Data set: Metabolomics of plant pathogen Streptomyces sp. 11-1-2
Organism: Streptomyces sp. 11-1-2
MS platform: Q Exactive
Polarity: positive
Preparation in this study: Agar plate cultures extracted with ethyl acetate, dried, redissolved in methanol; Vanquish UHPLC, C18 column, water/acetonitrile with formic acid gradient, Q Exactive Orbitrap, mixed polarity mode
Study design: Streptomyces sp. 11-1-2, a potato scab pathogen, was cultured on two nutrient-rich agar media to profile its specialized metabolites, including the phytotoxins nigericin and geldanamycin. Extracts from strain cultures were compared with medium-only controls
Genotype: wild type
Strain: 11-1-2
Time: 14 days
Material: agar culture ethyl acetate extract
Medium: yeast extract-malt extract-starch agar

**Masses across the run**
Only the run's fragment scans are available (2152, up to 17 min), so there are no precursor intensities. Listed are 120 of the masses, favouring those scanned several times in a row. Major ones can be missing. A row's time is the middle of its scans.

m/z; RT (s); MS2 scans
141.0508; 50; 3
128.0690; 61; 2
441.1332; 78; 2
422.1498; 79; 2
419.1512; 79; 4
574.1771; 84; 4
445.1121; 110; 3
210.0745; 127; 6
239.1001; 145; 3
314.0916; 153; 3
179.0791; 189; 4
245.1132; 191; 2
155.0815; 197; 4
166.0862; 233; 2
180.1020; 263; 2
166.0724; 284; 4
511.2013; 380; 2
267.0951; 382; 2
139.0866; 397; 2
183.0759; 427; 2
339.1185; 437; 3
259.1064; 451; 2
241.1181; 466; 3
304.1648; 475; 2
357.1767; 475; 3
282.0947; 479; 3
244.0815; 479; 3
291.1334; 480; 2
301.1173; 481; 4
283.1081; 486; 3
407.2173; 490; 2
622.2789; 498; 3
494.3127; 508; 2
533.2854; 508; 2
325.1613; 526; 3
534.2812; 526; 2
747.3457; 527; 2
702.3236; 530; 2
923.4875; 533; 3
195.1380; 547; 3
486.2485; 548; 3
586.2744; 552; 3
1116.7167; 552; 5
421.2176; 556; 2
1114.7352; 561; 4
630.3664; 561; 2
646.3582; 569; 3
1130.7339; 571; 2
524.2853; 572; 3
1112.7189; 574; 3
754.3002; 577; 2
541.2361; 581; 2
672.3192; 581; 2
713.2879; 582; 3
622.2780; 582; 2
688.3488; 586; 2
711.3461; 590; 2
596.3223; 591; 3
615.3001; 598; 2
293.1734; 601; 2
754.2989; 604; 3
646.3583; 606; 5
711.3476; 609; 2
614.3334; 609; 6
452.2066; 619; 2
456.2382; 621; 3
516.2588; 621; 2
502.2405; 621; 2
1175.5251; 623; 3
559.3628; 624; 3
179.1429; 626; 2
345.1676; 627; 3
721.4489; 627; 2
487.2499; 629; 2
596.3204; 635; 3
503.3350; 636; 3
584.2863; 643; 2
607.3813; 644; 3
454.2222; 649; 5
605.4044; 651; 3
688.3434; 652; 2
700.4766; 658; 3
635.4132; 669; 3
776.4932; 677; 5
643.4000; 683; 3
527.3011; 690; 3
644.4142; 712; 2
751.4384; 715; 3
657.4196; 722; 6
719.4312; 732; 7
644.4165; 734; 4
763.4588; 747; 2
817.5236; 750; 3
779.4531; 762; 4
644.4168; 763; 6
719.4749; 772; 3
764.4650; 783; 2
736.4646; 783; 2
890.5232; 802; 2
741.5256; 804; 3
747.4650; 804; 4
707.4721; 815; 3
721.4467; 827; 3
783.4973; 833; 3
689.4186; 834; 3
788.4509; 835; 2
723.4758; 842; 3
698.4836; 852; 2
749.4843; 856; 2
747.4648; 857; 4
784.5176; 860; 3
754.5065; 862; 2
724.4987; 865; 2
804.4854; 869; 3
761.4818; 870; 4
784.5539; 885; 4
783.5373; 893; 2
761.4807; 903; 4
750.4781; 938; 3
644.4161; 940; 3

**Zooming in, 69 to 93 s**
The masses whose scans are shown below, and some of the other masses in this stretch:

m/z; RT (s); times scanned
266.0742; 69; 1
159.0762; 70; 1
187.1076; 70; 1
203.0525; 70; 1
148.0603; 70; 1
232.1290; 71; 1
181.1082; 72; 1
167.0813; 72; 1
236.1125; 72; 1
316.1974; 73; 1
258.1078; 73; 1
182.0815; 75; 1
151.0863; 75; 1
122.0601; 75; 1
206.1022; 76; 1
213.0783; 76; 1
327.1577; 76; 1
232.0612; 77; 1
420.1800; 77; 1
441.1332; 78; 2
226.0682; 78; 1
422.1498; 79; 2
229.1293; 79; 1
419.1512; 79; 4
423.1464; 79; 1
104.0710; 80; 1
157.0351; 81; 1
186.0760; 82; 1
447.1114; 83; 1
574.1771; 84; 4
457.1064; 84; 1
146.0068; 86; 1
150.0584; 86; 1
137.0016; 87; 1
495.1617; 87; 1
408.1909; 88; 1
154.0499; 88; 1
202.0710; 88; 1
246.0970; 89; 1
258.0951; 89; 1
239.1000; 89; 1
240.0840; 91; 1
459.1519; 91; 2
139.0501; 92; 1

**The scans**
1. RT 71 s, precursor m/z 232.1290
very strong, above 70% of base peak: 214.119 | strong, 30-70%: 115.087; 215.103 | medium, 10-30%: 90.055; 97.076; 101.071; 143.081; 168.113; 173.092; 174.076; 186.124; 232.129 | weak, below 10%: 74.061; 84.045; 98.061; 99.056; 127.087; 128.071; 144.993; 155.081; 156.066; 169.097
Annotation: Assigned ions: 215.103 C9H15N2O4+, 214.119 C9H16N3O3+, 143.081 C6H11N2O2+, 115.087 C5H11N2O+. Likely formula C9H17N3O4 ([M+H]+, ion C9H18N3O4+). Class: Carboxylic acids and derivatives.

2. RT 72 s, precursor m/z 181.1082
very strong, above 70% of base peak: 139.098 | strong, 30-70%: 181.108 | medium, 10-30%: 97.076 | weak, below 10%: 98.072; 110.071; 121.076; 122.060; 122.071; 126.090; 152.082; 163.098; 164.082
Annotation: Peaks explained: 139.098 C6H11N4+, 97.076 C5H9N2+. Ion formula C8H13N4O+; adduct and structure open.

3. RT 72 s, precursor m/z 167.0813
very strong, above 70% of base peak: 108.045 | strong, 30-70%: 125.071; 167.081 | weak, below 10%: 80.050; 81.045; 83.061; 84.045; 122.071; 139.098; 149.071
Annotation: Ion formula C8H11N2O2+; adduct and structure open.

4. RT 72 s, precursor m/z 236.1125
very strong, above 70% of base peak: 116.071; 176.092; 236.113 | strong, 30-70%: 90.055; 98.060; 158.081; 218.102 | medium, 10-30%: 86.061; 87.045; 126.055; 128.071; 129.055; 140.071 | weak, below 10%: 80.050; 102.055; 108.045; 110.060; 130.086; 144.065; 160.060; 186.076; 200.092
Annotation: Likely formula C9H17NO6 ([M+H]+, ion C9H18NO6+). Class: Carboxylic acids and derivatives.

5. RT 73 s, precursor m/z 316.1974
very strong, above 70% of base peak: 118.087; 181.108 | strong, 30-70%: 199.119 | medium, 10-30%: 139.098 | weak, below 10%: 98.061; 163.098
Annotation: Small ions: 139.098 C6H11N4+.

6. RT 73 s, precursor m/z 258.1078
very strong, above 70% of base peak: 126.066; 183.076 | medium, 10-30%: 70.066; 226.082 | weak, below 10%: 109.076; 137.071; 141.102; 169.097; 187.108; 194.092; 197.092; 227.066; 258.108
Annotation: Ranked ion formulas (unconfirmed): C10H16N3O5+ 0.33. Mass differences fit CH4O to 226.082, C2H5NO2 to 183.076, C5H8O4 to 126.066. Small ions: 137.071 C7H9N2O+, 126.066 C5H8N3O+.

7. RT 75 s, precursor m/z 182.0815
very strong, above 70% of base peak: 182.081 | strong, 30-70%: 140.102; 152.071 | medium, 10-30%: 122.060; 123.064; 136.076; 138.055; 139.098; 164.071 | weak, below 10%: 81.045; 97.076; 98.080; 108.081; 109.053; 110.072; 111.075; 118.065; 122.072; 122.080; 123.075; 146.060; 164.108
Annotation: Assigned product ions: 164.071 C9H10NO2+, 152.071 C8H10NO2+, 138.055 C7H8NO2+, 136.076 C8H10NO+, 122.060 C7H8NO+, 118.065 C8H8N+. Ion formula probably C9H12NO3+.

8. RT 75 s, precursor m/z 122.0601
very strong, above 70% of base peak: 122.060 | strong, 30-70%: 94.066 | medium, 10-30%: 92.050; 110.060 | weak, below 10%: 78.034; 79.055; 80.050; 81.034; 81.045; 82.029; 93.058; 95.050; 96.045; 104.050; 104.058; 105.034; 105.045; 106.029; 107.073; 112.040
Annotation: Peaks explained: 105.034 C7H5O+, 95.050 C6H7O+, 94.066 C6H8N+, 92.050 C6H6N+, 81.034 C5H5O+, 79.055 C6H7+. Ion formula C7H8NO+; adduct and structure open.

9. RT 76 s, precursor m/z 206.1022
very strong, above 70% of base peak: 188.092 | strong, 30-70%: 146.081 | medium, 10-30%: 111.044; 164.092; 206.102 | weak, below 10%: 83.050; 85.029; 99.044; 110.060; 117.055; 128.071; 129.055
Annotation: Assigned product ions: 188.092 C8H14NO4+, 164.092 C6H14NO4+, 146.081 C6H12NO3+. Likely formula C8H15NO5 ([M+H]+, ion C8H16NO5+). Class: Organooxygen compounds.
Candidates, with the chance of each:
  1-Deoxy-N-acetylglucosamine, CC(=O)NC1COC(CO)C(O)C1O as [M+H]+, p=24%
  N-(1,3,4,5,6-pentahydroxyhexan-2-yl)acetamide, CC(=O)NC(CO)C(O)C(O)C(O)CO as [M+H-H2O]+, p=8%
  CC(=O)NC1C(O)COC(CO)C1O as [M+H]+, p=7%
  CC(=O)NCC1OC(CO)C(O)C1O as [M+H]+, p=6%
  CC(=O)NC1COC(C(O)CO)C1O as [M+H]+, p=5%
  other, p=50%

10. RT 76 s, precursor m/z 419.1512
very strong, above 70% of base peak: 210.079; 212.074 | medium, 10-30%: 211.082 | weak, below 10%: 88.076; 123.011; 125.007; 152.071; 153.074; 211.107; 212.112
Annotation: Ion formula C14H31N2O8S2+; adduct and structure open. Class: Oxazinanes.

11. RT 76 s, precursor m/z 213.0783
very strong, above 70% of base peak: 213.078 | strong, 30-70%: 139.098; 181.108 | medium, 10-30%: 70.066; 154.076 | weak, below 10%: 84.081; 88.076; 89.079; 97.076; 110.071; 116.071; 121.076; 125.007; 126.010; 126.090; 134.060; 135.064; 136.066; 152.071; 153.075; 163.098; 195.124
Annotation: Small ions: 163.098 C8H11N4+, 139.098 C6H11N4+, 134.060 C8H8NO+, 97.076 C5H9N2+.

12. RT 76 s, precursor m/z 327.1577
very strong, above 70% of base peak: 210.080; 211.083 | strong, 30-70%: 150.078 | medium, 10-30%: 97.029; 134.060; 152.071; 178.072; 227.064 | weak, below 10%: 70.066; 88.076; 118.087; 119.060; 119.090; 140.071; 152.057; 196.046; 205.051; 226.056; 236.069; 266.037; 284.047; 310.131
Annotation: Small ions: 152.071 C8H10NO2+, 150.078 C6H8N5+, 119.060 C7H7N2+, 118.087 C5H12NO2+, 97.029 C5H5O2+.

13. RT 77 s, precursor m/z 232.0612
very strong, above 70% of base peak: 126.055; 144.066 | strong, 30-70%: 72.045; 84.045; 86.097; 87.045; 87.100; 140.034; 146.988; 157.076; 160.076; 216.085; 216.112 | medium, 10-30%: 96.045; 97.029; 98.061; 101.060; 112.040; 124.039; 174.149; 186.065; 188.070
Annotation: Small ions: 140.034 C6H6NO3+, 126.055 C6H8NO2+, 112.040 C5H6NO2+, 96.045 C5H6NO+, 84.045 C4H6NO+. Possible markers: 84.045 (glutamate or glutamine fragment).

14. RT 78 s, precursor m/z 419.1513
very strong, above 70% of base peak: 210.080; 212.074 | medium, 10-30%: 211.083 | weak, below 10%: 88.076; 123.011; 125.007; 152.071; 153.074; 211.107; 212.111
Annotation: Fragments: 212.074 C10H14NO2S+, 211.107 C10H15N2O3+, 210.080 C7H16NO4S+, 88.076 C4H10NO+. Ion formula C14H31N2O8S2+; adduct and structure open. Class: Oxazinanes.

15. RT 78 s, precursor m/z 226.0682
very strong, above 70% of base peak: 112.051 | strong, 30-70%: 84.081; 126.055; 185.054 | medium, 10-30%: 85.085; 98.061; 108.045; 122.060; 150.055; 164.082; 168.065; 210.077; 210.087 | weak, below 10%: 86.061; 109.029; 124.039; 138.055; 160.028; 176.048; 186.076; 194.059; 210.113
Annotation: Ion formula probably C8H13NNaO5+. This ion alone may not settle the call.

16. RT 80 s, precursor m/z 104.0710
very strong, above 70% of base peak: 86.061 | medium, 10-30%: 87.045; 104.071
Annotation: Fragments: 87.045 C4H7O2+, 86.061 C4H8NO+. Tentatively 3-aminoisobutanoic acid, CC(CN)C(=O)O or a related isomer (C4H9NO2, [M+H]+).
Candidates for C4H9NO2 [M+H]+, with the chance of each:
  3-aminoisobutanoic acid, CC(CN)C(=O)O, p=26%
  other, p=74%

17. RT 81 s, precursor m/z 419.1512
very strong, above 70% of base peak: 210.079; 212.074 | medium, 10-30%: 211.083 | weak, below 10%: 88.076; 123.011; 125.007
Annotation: Fragments: 212.074 C10H14NO2S+, 210.079 C7H16NO4S+, 88.076 C4H10NO+. Ion formula C14H31N2O8S2+; adduct and structure open. Class: Oxazinanes.

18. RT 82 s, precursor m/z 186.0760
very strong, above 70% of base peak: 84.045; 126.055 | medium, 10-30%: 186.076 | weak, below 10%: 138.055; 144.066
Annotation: Fragment formulas: 126.055 C6H8NO2+, 84.045 C4H6NO+. Ion formula C8H12NO4+; adduct and structure open.

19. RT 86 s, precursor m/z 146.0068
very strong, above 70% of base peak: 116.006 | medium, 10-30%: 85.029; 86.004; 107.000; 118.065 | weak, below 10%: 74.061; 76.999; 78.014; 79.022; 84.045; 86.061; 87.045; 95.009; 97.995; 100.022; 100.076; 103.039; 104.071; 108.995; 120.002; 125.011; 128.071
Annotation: Not annotated.

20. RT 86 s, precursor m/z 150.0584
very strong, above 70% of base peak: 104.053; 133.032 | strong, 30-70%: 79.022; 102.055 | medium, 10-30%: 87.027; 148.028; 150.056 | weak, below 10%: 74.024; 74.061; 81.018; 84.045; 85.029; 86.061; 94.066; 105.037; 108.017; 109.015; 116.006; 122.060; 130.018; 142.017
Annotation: Neutral losses: H3N (ammonia) to 133.032, CH2O2 (formic acid (or H2O + CO)) to 104.053. Formula C5H11NO2S, ion [M+H]+. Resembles Methionine (CSCCC(N)C(=O)O) but not peak for peak; possibly an isomer. Class: Carboxylic acids and derivatives.

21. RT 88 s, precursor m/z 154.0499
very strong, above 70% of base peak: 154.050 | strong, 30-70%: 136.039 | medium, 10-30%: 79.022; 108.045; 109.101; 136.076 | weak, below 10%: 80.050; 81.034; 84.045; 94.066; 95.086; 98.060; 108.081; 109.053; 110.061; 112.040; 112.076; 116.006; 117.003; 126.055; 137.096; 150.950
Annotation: Assigned product ions: 136.039 C7H6NO2+, 112.040 C5H6NO2+, 108.045 C6H6NO+. Likely formula C7H7NO3 ([M+H]+, ion C7H8NO3+).

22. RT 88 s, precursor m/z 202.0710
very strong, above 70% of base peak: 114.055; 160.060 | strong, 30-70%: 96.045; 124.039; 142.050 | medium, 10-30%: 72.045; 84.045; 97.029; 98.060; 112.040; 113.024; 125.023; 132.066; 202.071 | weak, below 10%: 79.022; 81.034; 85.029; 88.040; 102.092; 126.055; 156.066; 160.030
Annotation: Peaks explained: 160.060 C6H10NO4+, 142.050 C6H8NO3+, 114.055 C5H8NO2+. Ion formula C8H12NO5+; adduct and structure open.
Candidates, with the chance of each:
  CC(=O)NC1C(=O)OC(CO)C(O)C1O as [M+H-H2O]+, p=15%
  CC(=O)NC1=CC(O)C(CO)OC1=O as [M+H]+, p=12%
  CC(=O)NC1C2OCC(O2)C2OC12O as [M+H]+, p=5%
  other, p=68%

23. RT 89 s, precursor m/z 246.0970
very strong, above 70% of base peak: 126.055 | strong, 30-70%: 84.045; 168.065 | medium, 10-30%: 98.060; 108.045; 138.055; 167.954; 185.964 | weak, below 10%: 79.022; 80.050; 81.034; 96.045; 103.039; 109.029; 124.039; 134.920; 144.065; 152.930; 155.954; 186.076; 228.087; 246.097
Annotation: Fragment formulas: 168.065 C8H10NO3+, 138.055 C7H8NO2+, 126.055 C6H8NO2+, 108.045 C6H6NO+, 98.060 C5H8NO+, 84.045 C4H6NO+. Ion formula C10H16NO6+; adduct and structure open. Class: Organooxygen compounds.

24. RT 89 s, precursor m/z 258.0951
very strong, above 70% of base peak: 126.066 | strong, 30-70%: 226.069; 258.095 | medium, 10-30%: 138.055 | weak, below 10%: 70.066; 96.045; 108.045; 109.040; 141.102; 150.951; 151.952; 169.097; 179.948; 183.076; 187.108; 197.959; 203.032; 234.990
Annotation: Ion formula probably C9H17NNaO6+. This ion alone may not settle the call.

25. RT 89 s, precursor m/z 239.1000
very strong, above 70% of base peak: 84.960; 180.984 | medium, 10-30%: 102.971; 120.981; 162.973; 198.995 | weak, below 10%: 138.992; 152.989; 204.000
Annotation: Ion formula probably C9H16N2NaO4+. This ion alone may not settle the call. Some main peaks are unassigned, so the spectrum may be mixed.

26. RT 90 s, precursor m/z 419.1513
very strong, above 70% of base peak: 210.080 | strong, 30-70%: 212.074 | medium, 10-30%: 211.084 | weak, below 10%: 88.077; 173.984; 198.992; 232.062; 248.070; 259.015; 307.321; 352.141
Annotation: Fragment formulas: 212.074 C10H14NO2S+, 210.080 C7H16NO4S+, 88.077 C4H10NO+. Ion formula C14H31N2O8S2+; adduct and structure open. Class: Oxazinanes.

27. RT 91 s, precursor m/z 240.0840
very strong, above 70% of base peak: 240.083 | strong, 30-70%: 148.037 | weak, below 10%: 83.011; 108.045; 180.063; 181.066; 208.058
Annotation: Fragments: 180.063 C7H11NNaO3+, 148.037 C6H7NNaO2+, 108.045 C6H6NO+, 83.011 C2H4NaO2+. Likely formula C9H15NO5 ([M+Na]+, ion C9H15NNaO5+).

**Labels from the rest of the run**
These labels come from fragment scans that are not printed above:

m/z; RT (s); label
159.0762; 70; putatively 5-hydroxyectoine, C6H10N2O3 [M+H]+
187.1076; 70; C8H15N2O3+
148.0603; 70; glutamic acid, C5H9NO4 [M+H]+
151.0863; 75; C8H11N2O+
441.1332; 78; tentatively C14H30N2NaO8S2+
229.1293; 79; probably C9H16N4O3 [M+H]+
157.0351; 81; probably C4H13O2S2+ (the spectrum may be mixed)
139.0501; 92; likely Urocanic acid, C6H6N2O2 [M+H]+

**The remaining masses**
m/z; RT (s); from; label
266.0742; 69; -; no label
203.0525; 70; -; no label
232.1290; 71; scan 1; probably C9H17N3O4 [M+H]+
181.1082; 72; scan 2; C8H13N4O+
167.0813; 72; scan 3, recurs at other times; C8H11N2O2+ (perhaps background, or a peak's tail)
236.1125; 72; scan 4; probably C9H17NO6 [M+H]+
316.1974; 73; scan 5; no label
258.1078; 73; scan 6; no label
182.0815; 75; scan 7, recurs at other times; tentatively C9H12NO3+ (perhaps background, or a peak's tail)
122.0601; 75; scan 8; C7H8NO+
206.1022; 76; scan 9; probably C8H15NO5 [M+H]+
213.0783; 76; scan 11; no label
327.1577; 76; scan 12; no label
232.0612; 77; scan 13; no label
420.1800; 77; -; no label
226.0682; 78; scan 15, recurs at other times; tentatively C8H13NNaO5+ (perhaps background, or a peak's tail)
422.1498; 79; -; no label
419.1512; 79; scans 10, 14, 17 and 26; C14H31N2O8S2+
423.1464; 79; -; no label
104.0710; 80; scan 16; tentatively 3-aminoisobutanoic acid or an isomer, C4H9NO2 [M+H]+
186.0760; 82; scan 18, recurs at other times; C8H12NO4+ (perhaps background, or a peak's tail)
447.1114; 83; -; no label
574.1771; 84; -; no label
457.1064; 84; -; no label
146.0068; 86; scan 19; no label
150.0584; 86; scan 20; tentatively Methionine or an isomer, C5H11NO2S [M+H]+
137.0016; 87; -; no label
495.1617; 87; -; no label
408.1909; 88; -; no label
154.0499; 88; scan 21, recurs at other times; probably C7H7NO3 [M+H]+ (perhaps background, or a peak's tail)
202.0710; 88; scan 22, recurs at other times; C8H12NO5+ (perhaps background, or a peak's tail)
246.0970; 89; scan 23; C10H16NO6+
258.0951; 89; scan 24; tentatively C9H17NNaO6+
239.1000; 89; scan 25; tentatively C9H16N2NaO4+ (the spectrum may be mixed)
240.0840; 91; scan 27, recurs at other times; probably C9H15NO5 [M+Na]+ (perhaps background, or a peak's tail)
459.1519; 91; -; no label